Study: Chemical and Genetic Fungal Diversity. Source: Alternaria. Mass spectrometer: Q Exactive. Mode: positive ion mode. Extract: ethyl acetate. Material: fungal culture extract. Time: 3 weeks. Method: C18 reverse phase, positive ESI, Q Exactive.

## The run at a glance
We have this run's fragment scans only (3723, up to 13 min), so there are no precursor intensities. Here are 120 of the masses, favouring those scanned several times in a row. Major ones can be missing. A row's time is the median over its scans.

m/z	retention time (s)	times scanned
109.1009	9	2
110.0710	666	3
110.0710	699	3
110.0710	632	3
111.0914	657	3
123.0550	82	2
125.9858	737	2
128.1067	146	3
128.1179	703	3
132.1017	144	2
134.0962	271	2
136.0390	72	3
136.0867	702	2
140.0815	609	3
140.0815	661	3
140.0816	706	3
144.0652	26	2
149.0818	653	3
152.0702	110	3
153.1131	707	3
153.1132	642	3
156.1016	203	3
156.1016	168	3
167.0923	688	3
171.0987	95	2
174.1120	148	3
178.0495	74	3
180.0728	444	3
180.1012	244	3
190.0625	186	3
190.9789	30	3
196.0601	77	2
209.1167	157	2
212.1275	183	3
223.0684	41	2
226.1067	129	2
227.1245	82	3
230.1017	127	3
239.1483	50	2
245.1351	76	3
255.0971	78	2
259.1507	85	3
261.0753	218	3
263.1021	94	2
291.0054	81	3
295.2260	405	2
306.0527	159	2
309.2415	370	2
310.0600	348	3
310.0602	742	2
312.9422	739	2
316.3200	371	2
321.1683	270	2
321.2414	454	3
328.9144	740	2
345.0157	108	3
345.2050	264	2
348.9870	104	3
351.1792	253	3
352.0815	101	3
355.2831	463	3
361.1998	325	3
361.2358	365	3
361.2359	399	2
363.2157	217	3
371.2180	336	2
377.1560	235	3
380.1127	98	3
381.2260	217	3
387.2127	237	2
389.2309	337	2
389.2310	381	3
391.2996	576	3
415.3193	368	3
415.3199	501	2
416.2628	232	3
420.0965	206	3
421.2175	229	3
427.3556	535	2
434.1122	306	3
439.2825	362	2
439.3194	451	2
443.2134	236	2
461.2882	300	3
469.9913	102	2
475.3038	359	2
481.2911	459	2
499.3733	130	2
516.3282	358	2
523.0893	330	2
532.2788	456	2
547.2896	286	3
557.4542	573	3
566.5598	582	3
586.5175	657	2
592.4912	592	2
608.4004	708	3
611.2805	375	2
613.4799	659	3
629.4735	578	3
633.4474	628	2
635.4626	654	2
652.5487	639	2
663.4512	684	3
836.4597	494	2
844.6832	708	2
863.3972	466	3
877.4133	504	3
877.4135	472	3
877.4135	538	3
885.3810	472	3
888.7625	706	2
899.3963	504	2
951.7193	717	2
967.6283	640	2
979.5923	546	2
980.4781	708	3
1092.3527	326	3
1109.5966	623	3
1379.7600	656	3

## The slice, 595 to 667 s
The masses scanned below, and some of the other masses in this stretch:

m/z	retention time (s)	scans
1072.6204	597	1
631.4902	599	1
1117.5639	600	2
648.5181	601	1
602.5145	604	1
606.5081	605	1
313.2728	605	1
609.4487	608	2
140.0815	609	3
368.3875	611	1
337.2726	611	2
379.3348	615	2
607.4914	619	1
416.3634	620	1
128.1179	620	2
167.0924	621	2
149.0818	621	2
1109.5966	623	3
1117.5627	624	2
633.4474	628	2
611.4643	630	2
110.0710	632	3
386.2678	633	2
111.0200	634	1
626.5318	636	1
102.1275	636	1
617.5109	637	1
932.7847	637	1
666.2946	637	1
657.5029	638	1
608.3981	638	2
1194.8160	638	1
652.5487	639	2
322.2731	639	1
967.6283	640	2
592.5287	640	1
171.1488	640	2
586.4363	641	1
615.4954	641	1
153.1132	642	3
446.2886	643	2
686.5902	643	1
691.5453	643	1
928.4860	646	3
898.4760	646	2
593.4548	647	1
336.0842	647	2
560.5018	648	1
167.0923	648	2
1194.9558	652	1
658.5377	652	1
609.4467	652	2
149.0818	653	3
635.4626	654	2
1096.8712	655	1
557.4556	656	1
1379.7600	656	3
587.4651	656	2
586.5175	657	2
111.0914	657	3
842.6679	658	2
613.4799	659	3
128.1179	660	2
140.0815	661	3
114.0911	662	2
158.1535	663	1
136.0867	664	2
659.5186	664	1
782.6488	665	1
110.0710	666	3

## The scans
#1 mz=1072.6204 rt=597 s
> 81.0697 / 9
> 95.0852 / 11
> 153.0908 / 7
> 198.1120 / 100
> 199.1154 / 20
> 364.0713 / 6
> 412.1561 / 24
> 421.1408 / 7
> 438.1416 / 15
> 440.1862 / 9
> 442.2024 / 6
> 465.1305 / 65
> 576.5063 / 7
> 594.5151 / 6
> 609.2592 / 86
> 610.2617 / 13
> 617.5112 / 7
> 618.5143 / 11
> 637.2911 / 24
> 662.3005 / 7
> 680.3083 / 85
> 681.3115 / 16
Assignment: By mass alone: 153.0908 C9H13O2+, 95.0852 C7H11+, 81.0697 C6H9+. No confident formula. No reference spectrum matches.

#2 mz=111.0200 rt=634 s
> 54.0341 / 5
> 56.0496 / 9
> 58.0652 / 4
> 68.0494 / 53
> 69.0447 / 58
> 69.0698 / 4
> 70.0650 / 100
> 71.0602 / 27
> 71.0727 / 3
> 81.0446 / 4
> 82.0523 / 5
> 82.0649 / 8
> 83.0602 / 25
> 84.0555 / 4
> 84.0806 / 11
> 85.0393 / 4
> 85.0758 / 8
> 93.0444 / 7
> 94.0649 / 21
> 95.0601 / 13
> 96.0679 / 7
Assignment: No confident formula. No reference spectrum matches.

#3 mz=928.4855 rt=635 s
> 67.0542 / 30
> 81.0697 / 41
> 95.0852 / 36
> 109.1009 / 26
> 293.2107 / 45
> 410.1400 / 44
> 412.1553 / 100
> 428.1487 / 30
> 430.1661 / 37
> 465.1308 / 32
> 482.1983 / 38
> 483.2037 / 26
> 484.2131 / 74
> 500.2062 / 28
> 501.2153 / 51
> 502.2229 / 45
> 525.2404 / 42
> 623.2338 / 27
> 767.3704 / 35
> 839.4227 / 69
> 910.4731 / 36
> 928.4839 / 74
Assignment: Mass differences fit H2O to 910.4731. By mass alone: 109.1009 C8H13+, 95.0852 C7H11+, 81.0697 C6H9+, 67.0542 C5H7+. No confident formula. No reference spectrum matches.

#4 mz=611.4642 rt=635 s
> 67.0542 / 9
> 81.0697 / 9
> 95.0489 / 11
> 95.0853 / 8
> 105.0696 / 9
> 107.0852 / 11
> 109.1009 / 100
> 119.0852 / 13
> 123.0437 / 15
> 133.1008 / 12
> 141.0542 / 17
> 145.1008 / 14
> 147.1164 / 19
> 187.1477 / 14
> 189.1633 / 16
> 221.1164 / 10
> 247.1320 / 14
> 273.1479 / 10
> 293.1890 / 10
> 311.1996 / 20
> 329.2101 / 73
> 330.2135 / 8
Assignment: Ranked ion formulas (unconfirmed): C39H63O5+ 0.77. Assuming C39H63O5+: fragments: 329.2101 C21H29O3+, 311.1996 C21H27O2+, 293.1890 C21H25O+, 273.1479 C17H21O3+, 247.1320 C15H19O3+, 221.1164 C13H17O3+, 189.1633 C14H21+, 187.1477 C14H19+, 147.1164 C11H15+, 145.1008 C11H13+, 141.0542 C7H9O3+, 133.1008 C10H13+, 123.0437 C7H7O2+, 119.0852 C9H11+, 109.1009 C8H13+, 107.0852 C8H11+, 105.0696 C8H9+, 95.0853 C7H11+, 95.0489 C6H7O+, 81.0697 C6H9+, 67.0542 C5H7+. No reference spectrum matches.

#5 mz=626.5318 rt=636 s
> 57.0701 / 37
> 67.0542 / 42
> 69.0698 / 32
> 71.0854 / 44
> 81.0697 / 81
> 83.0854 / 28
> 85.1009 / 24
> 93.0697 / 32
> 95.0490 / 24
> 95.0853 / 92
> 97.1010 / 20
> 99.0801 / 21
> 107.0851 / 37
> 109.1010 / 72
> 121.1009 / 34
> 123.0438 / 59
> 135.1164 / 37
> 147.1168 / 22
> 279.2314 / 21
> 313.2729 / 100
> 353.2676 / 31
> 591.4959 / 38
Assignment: Likely formula C37H68O6 ([M+NH4]+, ion C37H72NO6+). (p = 0.97). Class: Glycerolipids.
Peaks:
591.4959 = C37H67O5+ (H2O + NH3 lost)
353.2676 = C21H37O4+
313.2729 = C19H37O3+
279.2314 = C18H31O2+
147.1168 = C11H15+
135.1164 = C10H15+
123.0438 = C7H7O2+
121.1009 = C9H13+
109.1010 = C8H13+
107.0851 = C8H11+
99.0801 = C6H11O+
97.1010 = C7H13+
95.0853 = C7H11+
95.0490 = C6H7O+
93.0697 = C7H9+
85.1009 = C6H13+
83.0854 = C6H11+
81.0697 = C6H9+
71.0854 = C5H11+
69.0698 = C5H9+
67.0542 = C5H7+
57.0701 = C4H9+

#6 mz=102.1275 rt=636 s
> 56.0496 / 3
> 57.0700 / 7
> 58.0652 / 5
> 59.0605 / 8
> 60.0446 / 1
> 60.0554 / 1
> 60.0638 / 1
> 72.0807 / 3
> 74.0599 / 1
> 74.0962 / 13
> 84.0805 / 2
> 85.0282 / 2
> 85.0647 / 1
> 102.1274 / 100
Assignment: [M+H]+ of C6H15N; best candidate, uncertain: Triethylamine, CCN(CC)CC. (p = 0.61). Class: Organonitrogen compounds.
Candidates for C6H15N [M+H]+, with the chance of each:
0.61 Triethylamine, CCN(CC)CC
0.04 N,N-dimethylbutylamine, CCCCN(C)C
0.03 hexylamine, CCCCCCN
0.32 other
Peaks:
102.1274 = C6H16N+ precursor
74.0962 = C4H12N+ (C2H4 lost)
72.0807 = C4H10N+ (C2H6 lost)
58.0652 = C3H8N+ (C3H8 lost)
57.0700 = C4H9+ (C2H7N lost)

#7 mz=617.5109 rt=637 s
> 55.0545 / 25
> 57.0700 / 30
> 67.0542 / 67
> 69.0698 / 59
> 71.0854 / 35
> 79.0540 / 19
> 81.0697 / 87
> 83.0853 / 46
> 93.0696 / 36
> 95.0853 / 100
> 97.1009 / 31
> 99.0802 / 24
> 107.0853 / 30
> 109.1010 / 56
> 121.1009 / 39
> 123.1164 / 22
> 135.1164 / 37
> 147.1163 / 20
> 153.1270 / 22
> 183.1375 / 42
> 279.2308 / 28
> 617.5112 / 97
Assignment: Ion formula probably C39H69O5+. (p = 0.70).
Peaks:
617.5112 = C39H69O5+ precursor
279.2308 = C18H31O2+
183.1375 = C11H19O2+
153.1270 = C10H17O+
147.1163 = C11H15+
135.1164 = C10H15+
123.1164 = C9H15+
121.1009 = C9H13+
109.1010 = C8H13+
107.0853 = C8H11+
99.0802 = C6H11O+
97.1009 = C7H13+
95.0853 = C7H11+
93.0696 = C7H9+
83.0853 = C6H11+
81.0697 = C6H9+
79.0540 = C6H7+
71.0854 = C5H11+
69.0698 = C5H9+
67.0542 = C5H7+
57.0700 = C4H9+
55.0545 = C4H7+

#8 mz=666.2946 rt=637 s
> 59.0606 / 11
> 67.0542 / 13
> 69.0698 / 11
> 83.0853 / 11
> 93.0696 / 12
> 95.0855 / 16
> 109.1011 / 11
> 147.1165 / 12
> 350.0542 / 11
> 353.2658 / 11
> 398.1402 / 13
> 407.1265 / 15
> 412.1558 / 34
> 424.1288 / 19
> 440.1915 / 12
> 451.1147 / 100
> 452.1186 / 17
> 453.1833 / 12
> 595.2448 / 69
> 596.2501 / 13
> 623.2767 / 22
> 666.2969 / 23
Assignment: By mass alone: 147.1165 C11H15+, 109.1011 C8H13+, 95.0855 C7H11+, 93.0696 C7H9+, 83.0853 C6H11+, 69.0698 C5H9+, 67.0542 C5H7+, 59.0606 C2H7N2+. No confident formula. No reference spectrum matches.

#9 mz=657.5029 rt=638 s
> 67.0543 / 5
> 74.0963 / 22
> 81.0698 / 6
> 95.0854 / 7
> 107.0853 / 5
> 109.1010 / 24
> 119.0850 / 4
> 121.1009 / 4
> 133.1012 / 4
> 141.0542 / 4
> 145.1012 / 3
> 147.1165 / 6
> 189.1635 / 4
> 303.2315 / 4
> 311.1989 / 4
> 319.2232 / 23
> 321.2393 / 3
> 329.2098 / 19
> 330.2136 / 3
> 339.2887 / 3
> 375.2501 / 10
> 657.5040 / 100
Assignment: Ion formula probably C39H70NaO6+. This scan alone may not settle the call. (p = 0.62).
Peaks:
657.5040 = C39H70NaO6+ precursor
375.2501 = C21H36NaO4+
339.2887 = C21H39O3+
329.2098 = C21H29O3+
321.2393 = C18H34NaO3+
319.2232 = C18H32NaO3+
311.1989 = C21H27O2+
303.2315 = C20H31O2+
189.1635 = C14H21+
147.1165 = C11H15+
145.1012 = C11H13+
141.0542 = C7H9O3+
133.1012 = C10H13+
121.1009 = C9H13+
119.0850 = C9H11+
109.1010 = C8H13+
107.0853 = C8H11+
95.0854 = C7H11+
81.0698 = C6H9+
67.0543 = C5H7+

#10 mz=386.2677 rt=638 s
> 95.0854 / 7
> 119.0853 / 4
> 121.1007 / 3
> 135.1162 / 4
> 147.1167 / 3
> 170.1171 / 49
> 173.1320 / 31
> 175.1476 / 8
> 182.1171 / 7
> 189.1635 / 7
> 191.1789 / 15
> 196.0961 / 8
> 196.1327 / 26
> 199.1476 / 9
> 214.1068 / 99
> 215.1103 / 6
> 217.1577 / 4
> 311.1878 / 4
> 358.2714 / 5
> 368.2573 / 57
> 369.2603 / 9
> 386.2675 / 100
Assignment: Likely formula C24H35NO3 ([M+H]+, ion C24H36NO3+). (p = 0.92).
Peaks:
386.2675 = C24H36NO3+ precursor
368.2573 = C24H34NO2+ (H2O lost)
199.1476 = C15H19+
196.1327 = C11H18NO2+
196.0961 = C10H14NO3+
191.1789 = C14H23+
189.1635 = C14H21+
182.1171 = C10H16NO2+
175.1476 = C13H19+
173.1320 = C13H17+
170.1171 = C9H16NO2+
119.0853 = C9H11+
95.0854 = C7H11+

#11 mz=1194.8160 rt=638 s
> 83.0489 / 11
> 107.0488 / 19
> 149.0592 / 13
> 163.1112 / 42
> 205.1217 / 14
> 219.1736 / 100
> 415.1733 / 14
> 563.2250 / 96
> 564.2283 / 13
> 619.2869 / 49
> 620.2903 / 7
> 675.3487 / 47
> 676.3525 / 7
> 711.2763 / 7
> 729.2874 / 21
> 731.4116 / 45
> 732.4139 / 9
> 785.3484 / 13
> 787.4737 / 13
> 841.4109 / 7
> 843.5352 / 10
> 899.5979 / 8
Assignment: [M+NH4]+ of C73H108O12, probably Antioxidant 1010, CC(C)(C)c1cc(CCC(=O)OCC(COC(=O)CCc2cc(C(C)(C)C)c(O)c(C(C)(C)C)c2)(COC(=O)CCc2cc(C(C)(C)C)c(O)c(C(C)(C)C)c2)COC(=O)CCc2cc(C(C)(C)C)c(O)c(C(C)(C)C)c2)cc(C(C)(C)C)c1O. (p = 0.84).
Candidates for C73H108O12 [M+NH4]+, with the chance of each:
0.84 Antioxidant 1010, CC(C)(C)c1cc(CCC(=O)OCC(COC(=O)CCc2cc(C(C)(C)C)c(O)c(C(C)(C)C)c2)(COC(=O)CCc2cc(C(C)(C)C)c(O)c(C(C)(C)C)c2)COC(=O)CCc2cc(C(C)(C)C)c(O)c(C(C)(C)C)c2)cc(C(C)(C)C)c1O
0.16 other
Peaks:
899.5979 = C56H83O9+
841.4109 = C49H61O12+
787.4737 = C48H67O9+
785.3484 = C45H53O12+
731.4116 = C44H59O9+
729.2874 = C41H45O12+
675.3487 = C40H51O9+
415.1733 = C23H27O7+
219.1736 = C15H23O+ from *Cc1cc(C(C)(C)C)c(O)c(C(C)(C)C)c1
205.1217 = C13H17O2+
163.1112 = C11H15O+
149.0592 = C9H9O2+
107.0488 = C7H7O+ hydroxybenzyl
83.0489 = C5H7O+

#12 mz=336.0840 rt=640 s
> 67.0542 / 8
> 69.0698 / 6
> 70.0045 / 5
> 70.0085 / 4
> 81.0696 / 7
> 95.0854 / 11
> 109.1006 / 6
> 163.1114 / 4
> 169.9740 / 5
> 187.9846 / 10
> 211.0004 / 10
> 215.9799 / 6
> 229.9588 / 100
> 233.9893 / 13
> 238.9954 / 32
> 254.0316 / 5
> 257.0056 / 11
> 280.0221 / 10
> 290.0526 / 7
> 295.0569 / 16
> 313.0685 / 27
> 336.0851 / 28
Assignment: Mass differences fit C4H8 to 280.0221. By mass alone: 109.1006 C8H13+, 95.0854 C7H11+, 81.0696 C6H9+, 69.0698 C5H9+, 67.0542 C5H7+. No confident formula. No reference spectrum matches.

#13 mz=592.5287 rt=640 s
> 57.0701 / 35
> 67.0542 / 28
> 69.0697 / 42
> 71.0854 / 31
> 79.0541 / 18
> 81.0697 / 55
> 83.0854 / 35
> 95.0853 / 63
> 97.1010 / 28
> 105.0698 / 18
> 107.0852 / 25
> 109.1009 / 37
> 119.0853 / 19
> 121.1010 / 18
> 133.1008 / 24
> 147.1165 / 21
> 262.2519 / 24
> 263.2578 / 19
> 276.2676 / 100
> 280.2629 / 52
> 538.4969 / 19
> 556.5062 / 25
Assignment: Ion formula probably C37H70NO4+. (p = 0.81).
Peaks:
556.5062 = C37H66NO2+ (2 H2O lost)
538.4969 = C37H64NO+ (3 H2O lost)
280.2629 = C18H34NO+
276.2676 = C19H34N+
262.2519 = C18H32N+
147.1165 = C11H15+
133.1008 = C10H13+
121.1010 = C9H13+
119.0853 = C9H11+
109.1009 = C8H13+
107.0852 = C8H11+
105.0698 = C8H9+
97.1010 = C7H13+
95.0853 = C7H11+
83.0854 = C6H11+
81.0697 = C6H9+
79.0541 = C6H7+
71.0854 = C5H11+
69.0697 = C5H9+
67.0542 = C5H7+
57.0701 = C4H9+

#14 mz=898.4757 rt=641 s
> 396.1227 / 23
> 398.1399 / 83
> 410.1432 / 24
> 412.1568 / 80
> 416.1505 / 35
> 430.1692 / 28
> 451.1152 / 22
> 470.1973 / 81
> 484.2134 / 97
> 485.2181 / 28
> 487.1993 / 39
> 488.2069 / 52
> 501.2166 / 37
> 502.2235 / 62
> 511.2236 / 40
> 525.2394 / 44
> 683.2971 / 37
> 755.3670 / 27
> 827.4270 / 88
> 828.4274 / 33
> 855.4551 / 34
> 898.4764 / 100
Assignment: No confident formula. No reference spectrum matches.

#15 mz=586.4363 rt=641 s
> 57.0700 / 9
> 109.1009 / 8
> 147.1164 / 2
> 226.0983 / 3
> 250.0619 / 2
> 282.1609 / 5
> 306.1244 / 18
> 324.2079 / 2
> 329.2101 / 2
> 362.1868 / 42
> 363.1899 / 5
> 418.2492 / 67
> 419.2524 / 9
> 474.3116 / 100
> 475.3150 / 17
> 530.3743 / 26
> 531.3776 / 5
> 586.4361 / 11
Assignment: Likely formula C36H60NO3P ([M+H]+, ion C36H61NO3P+). (p = 0.83). Class: Benzene and substituted derivatives.
Candidates for C36H60NO3P [M+H]+, with the chance of each:
0.11 CCCCN(CCCC)P(=O)(Oc1ccc(C(C)(C)C)cc1C(C)(C)C)Oc1ccc(C(C)(C)C)cc1C(C)(C)C (in silico)
0.03 CC(C)(C)c1cc(C(C)(C)C)c(OP(N)(=O)Oc2c(C(C)(C)C)cc(C(C)(C)C)cc2C(C)(C)C)c(C(C)(C)C)c1 (in silico)
0.86 other
Peaks:
586.4361 = C36H61NO3P+ precursor
530.3743 = C32H53NO3P+ (C4H8 lost)
474.3116 = C28H45NO3P+
418.2492 = C24H37NO3P+
362.1868 = C20H29NO3P+
306.1244 = C16H21NO3P+
109.1009 = C8H13+
57.0700 = C4H9+

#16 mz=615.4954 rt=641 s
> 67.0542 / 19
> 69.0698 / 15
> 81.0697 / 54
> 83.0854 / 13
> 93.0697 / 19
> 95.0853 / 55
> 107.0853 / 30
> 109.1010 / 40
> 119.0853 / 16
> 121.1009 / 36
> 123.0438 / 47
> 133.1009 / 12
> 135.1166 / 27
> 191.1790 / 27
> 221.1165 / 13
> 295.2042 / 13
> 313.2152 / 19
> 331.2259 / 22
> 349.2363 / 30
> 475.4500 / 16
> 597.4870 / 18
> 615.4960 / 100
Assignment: Likely formula C39H66O5 ([M+H]+, ion C39H67O5+). This scan alone may not settle the call. (p = 0.78).
Peaks:
615.4960 = C39H67O5+ precursor
597.4870 = C39H65O4+ (H2O lost)
475.4500 = C32H59O2+
349.2363 = C21H33O4+
331.2259 = C21H31O3+
313.2152 = C21H29O2+
295.2042 = C21H27O+
221.1165 = C13H17O3+
191.1790 = C14H23+
135.1166 = C10H15+
133.1009 = C10H13+
123.0438 = C7H7O2+
121.1009 = C9H13+
119.0853 = C9H11+
109.1010 = C8H13+
107.0853 = C8H11+
95.0853 = C7H11+
93.0697 = C7H9+
83.0854 = C6H11+
81.0697 = C6H9+
69.0698 = C5H9+
67.0542 = C5H7+

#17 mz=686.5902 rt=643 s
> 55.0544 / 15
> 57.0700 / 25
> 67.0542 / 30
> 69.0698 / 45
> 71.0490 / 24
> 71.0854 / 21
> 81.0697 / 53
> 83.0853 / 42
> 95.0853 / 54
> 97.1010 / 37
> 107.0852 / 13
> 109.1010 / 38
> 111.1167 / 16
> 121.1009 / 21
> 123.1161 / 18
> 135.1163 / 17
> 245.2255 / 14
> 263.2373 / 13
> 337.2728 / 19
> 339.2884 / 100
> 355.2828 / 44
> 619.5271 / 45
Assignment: Ion formula probably C40H80NO7+. (p = 0.78).
Peaks:
619.5271 = C39H71O5+
355.2828 = C21H39O4+
339.2884 = C21H39O3+
337.2728 = C21H37O3+
245.2255 = C18H29+
135.1163 = C10H15+
123.1161 = C9H15+
121.1009 = C9H13+
111.1167 = C8H15+
109.1010 = C8H13+
107.0852 = C8H11+
97.1010 = C7H13+
95.0853 = C7H11+
83.0853 = C6H11+
81.0697 = C6H9+
71.0854 = C5H11+
71.0490 = C4H7O+
69.0698 = C5H9+
67.0542 = C5H7+
57.0700 = C4H9+
55.0544 = C4H7+

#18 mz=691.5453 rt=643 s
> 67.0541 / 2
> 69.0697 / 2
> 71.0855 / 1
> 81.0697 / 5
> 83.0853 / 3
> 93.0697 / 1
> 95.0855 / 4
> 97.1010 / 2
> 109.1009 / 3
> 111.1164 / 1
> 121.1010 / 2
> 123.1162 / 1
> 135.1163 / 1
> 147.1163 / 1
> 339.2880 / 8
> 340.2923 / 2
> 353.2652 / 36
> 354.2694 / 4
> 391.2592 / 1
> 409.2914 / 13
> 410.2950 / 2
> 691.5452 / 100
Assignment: Likely formula C40H76O7 ([M+Na]+, ion C40H76NaO7+). This ion alone may not settle the call. (p = 0.73).
Peaks:
691.5452 = C40H76NaO7+ precursor
409.2914 = C22H42NaO5+
353.2652 = C19H38NaO4+
339.2880 = C21H39O3+
121.1010 = C9H13+
109.1009 = C8H13+
97.1010 = C7H13+
95.0855 = C7H11+
83.0853 = C6H11+
81.0697 = C6H9+
69.0697 = C5H9+
67.0541 = C5H7+

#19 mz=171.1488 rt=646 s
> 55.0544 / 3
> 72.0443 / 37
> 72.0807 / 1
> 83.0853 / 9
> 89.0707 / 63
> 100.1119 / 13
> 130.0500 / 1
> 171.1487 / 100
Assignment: Likely formula C9H18N2O ([M+H]+, ion C9H19N2O+). (p = 0.89).
Candidates for C9H18N2O [M+H]+, with the chance of each:
0.28 3-Cyclohexyl-1,1-dimethylurea, CN(C)C(=O)NC1CCCCC1
0.72 other
Peaks:
171.1487 = C9H19N2O+ precursor
100.1119 = C6H14N+ (C3H5NO lost)
89.0707 = C3H9N2O+ (C6H10 lost)
83.0853 = C6H11+ (C3H8N2O lost)
72.0443 = C3H6NO+ (C6H13N lost)
55.0544 = C4H7+

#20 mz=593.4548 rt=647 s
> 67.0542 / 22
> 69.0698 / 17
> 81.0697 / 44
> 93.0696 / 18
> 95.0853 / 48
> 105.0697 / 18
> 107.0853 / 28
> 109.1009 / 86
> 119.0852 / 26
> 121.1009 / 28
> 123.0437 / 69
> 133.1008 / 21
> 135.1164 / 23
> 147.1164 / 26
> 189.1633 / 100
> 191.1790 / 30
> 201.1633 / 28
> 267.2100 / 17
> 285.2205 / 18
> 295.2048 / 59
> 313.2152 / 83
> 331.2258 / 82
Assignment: Ion formula probably C39H61O4+. (p = 0.59).
Peaks:
331.2258 = C21H31O3+
313.2152 = C21H29O2+
295.2048 = C21H27O+
285.2205 = C20H29O+
267.2100 = C20H27+
201.1633 = C15H21+
191.1790 = C14H23+
189.1633 = C14H21+
147.1164 = C11H15+
135.1164 = C10H15+
133.1008 = C10H13+
123.0437 = C7H7O2+
121.1009 = C9H13+
119.0852 = C9H11+
109.1009 = C8H13+
107.0853 = C8H11+
105.0697 = C8H9+
95.0853 = C7H11+
93.0696 = C7H9+
81.0697 = C6H9+
69.0698 = C5H9+
67.0542 = C5H7+

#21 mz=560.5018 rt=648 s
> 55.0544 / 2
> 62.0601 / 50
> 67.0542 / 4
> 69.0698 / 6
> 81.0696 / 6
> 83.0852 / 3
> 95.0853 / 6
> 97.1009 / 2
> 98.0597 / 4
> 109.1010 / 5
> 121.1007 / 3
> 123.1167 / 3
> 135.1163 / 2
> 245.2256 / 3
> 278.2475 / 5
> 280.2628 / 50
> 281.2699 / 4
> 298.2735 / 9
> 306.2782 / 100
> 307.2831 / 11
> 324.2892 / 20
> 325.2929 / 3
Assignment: Ion formula probably C36H66NO3+. (p = 0.59).
Peaks:
324.2892 = C20H38NO2+
306.2782 = C20H36NO+
298.2735 = C18H36NO2+
280.2628 = C18H34NO+
278.2475 = C18H32NO+
109.1010 = C8H13+
95.0853 = C7H11+
81.0696 = C6H9+
69.0698 = C5H9+
62.0601 = C2H8NO+

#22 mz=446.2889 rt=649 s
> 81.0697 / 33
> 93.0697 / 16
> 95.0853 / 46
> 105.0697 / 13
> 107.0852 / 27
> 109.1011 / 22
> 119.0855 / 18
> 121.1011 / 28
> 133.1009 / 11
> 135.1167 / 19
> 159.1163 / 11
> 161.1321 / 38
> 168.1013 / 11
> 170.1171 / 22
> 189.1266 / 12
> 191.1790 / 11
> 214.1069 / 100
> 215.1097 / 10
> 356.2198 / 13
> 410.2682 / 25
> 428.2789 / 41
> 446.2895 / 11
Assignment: Likely formula C26H39NO5 ([M+H]+, ion C26H40NO5+). (p = 0.84).
Peaks:
446.2895 = C26H40NO5+ precursor
428.2789 = C26H38NO4+ (H2O lost)
410.2682 = C26H36NO3+ (2 H2O lost)
356.2198 = C22H30NO3+ (C4H10O2 lost)
214.1069 = C10H16NO4+
191.1790 = C14H23+
189.1266 = C13H17O+
170.1171 = C9H16NO2+
168.1013 = C9H14NO2+
161.1321 = C12H17+
159.1163 = C12H15+
135.1167 = C10H15+
133.1009 = C10H13+
121.1011 = C9H13+
119.0855 = C9H11+
109.1011 = C8H13+
107.0852 = C8H11+
105.0697 = C8H9+
95.0853 = C7H11+
93.0697 = C7H9+
81.0697 = C6H9+

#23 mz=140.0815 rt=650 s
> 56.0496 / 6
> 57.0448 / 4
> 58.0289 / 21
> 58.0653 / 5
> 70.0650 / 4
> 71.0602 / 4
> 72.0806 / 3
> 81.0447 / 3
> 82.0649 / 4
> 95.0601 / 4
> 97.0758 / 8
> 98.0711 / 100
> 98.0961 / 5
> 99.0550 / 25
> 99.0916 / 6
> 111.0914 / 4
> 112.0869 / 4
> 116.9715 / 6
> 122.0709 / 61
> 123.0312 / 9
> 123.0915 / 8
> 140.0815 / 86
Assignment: Likely formula C6H9N3O ([M+H]+, ion C6H10N3O+). (p = 0.85).
Peaks:
140.0815 = C6H10N3O+ precursor
122.0709 = C6H8N3+ (H2O lost)
99.0550 = C4H7N2O+ (C2H3N lost)
98.0711 = C4H8N3+ (C2H2O lost)
97.0758 = C5H9N2+ (HNCO lost)
95.0601 = C5H7N2+ (CH3NO lost)
82.0649 = C5H8N+ (CH2N2O lost)
58.0653 = C3H8N+ (C3H2N2O lost)
58.0289 = C2H4NO+ (C4H6N2 lost)
57.0448 = C2H5N2+ (C4H5NO lost)
56.0496 = C3H6N+ (C3H4N2O lost)

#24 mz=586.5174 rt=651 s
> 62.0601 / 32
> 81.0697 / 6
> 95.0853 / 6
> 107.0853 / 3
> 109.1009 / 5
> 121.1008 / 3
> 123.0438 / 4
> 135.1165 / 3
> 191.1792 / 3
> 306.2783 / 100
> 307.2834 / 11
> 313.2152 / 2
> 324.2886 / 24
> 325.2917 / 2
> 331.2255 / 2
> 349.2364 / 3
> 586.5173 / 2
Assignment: Likely formula C38H67NO3 ([M+H]+, ion C38H68NO3+). (p = 0.91). Class: Fatty Acyls.
Candidates for C38H67NO3 [M+H]+, with the chance of each:
0.17 CCCCCC=CCC=CCCCCCCCC(=O)NCCOC(=O)CCCCCCCC=CCC=CCCCCC (in silico)
0.14 CCCCCC=CCC=CCCCCCCCC(=O)N(CCO)C(=O)CCCCCCCC=CCC=CCCCCC
0.69 other
Peaks:
586.5173 = C38H68NO3+ precursor
324.2886 = C20H38NO2+
306.2783 = C20H36NO+
123.0438 = C7H7O2+
109.1009 = C8H13+
95.0853 = C7H11+
81.0697 = C6H9+
62.0601 = C2H8NO+

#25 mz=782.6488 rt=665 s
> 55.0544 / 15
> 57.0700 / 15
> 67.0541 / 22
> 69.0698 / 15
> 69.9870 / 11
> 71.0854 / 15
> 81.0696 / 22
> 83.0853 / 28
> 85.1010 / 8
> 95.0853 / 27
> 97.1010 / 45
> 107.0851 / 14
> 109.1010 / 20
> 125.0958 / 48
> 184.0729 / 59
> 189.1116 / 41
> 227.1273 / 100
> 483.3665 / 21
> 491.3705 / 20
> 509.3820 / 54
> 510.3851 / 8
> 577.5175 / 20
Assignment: By mass alone: 125.0958 C8H13O+, 109.1010 C8H13+, 107.0851 C8H11+, 97.1010 C7H13+, 95.0853 C7H11+, 85.1010 C6H13+, 83.0853 C6H11+, 81.0696 C6H9+, 71.0854 C5H11+, 69.0698 C5H9+, 67.0541 C5H7+, 57.0700 C4H9+, 55.0544 C4H7+. No confident formula. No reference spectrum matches.

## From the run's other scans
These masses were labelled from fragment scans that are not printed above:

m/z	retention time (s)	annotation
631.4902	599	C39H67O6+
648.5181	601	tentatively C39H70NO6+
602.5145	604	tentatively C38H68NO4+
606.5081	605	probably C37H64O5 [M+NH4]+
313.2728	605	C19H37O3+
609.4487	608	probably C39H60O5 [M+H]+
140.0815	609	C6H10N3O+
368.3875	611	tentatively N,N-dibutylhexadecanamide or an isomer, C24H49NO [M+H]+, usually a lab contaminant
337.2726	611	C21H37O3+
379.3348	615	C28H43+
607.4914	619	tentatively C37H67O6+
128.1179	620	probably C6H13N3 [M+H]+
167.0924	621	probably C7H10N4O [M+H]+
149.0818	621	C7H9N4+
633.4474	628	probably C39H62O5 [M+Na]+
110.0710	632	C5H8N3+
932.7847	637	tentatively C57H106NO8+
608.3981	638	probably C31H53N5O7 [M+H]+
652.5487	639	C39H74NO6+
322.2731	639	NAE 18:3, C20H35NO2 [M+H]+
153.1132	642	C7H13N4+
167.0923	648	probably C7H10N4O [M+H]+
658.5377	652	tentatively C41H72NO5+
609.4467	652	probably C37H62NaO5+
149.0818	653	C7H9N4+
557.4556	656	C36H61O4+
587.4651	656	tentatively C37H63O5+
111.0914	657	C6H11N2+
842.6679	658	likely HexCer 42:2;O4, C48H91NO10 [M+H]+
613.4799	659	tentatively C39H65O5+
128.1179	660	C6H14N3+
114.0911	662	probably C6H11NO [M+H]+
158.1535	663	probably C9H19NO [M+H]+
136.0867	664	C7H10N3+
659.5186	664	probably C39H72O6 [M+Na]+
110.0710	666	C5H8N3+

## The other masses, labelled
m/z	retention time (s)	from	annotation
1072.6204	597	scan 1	unassigned
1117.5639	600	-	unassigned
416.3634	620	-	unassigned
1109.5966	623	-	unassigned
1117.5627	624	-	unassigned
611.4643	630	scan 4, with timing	probably [M+H]+ of the molecule that gives 633.4474 (C39H62O5)
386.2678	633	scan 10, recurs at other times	probably C24H35NO3 [M+H]+ (perhaps background, or a peak's tail)
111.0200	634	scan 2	unassigned
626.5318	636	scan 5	probably C37H68O6 [M+NH4]+
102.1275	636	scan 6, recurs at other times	tentatively Triethylamine, C6H15N [M+H]+, usually a lab contaminant (perhaps background, or a peak's tail)
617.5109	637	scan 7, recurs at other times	tentatively C39H69O5+ (perhaps background, or a peak's tail)
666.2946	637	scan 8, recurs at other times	unassigned (perhaps background, or a peak's tail)
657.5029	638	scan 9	tentatively C39H70NaO6+
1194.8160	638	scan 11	likely Antioxidant 1010, C73H108O12 [M+NH4]+, usually a lab contaminant
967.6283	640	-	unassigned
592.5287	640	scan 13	tentatively C37H70NO4+
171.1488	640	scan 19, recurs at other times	probably C9H18N2O [M+H]+ (perhaps background, or a peak's tail)
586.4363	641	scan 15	probably C36H60NO3P [M+H]+
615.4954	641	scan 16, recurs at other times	probably C39H66O5 [M+H]+ (perhaps background, or a peak's tail)
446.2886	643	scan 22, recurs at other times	probably C26H39NO5 [M+H]+ (perhaps background, or a peak's tail)
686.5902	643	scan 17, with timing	probably [M+NH4]+ of the molecule that gives 691.5453 (C40H76O7)
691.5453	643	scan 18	probably C40H76O7 [M+Na]+
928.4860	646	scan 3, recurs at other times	unassigned (perhaps background, or a peak's tail)
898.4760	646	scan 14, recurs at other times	unassigned (perhaps background, or a peak's tail)
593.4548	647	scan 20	tentatively C39H61O4+
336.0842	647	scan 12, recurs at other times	unassigned (perhaps background, or a peak's tail)
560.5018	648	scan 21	tentatively C36H66NO3+
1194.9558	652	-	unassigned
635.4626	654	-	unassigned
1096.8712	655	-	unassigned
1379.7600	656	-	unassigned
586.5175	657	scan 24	probably C38H67NO3 [M+H]+
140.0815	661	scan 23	probably C6H9N3O [M+H]+
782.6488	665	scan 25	unassigned

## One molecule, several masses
- At 628 s, 2 masses probably come from one molecule, C39H62O5: 633.4474 [M+Na]+ and 611.4643 [M+H]+.
- At 643 s, 2 masses probably come from one molecule, C40H76O7: 691.5453 [M+Na]+ and 686.5902 [M+NH4]+.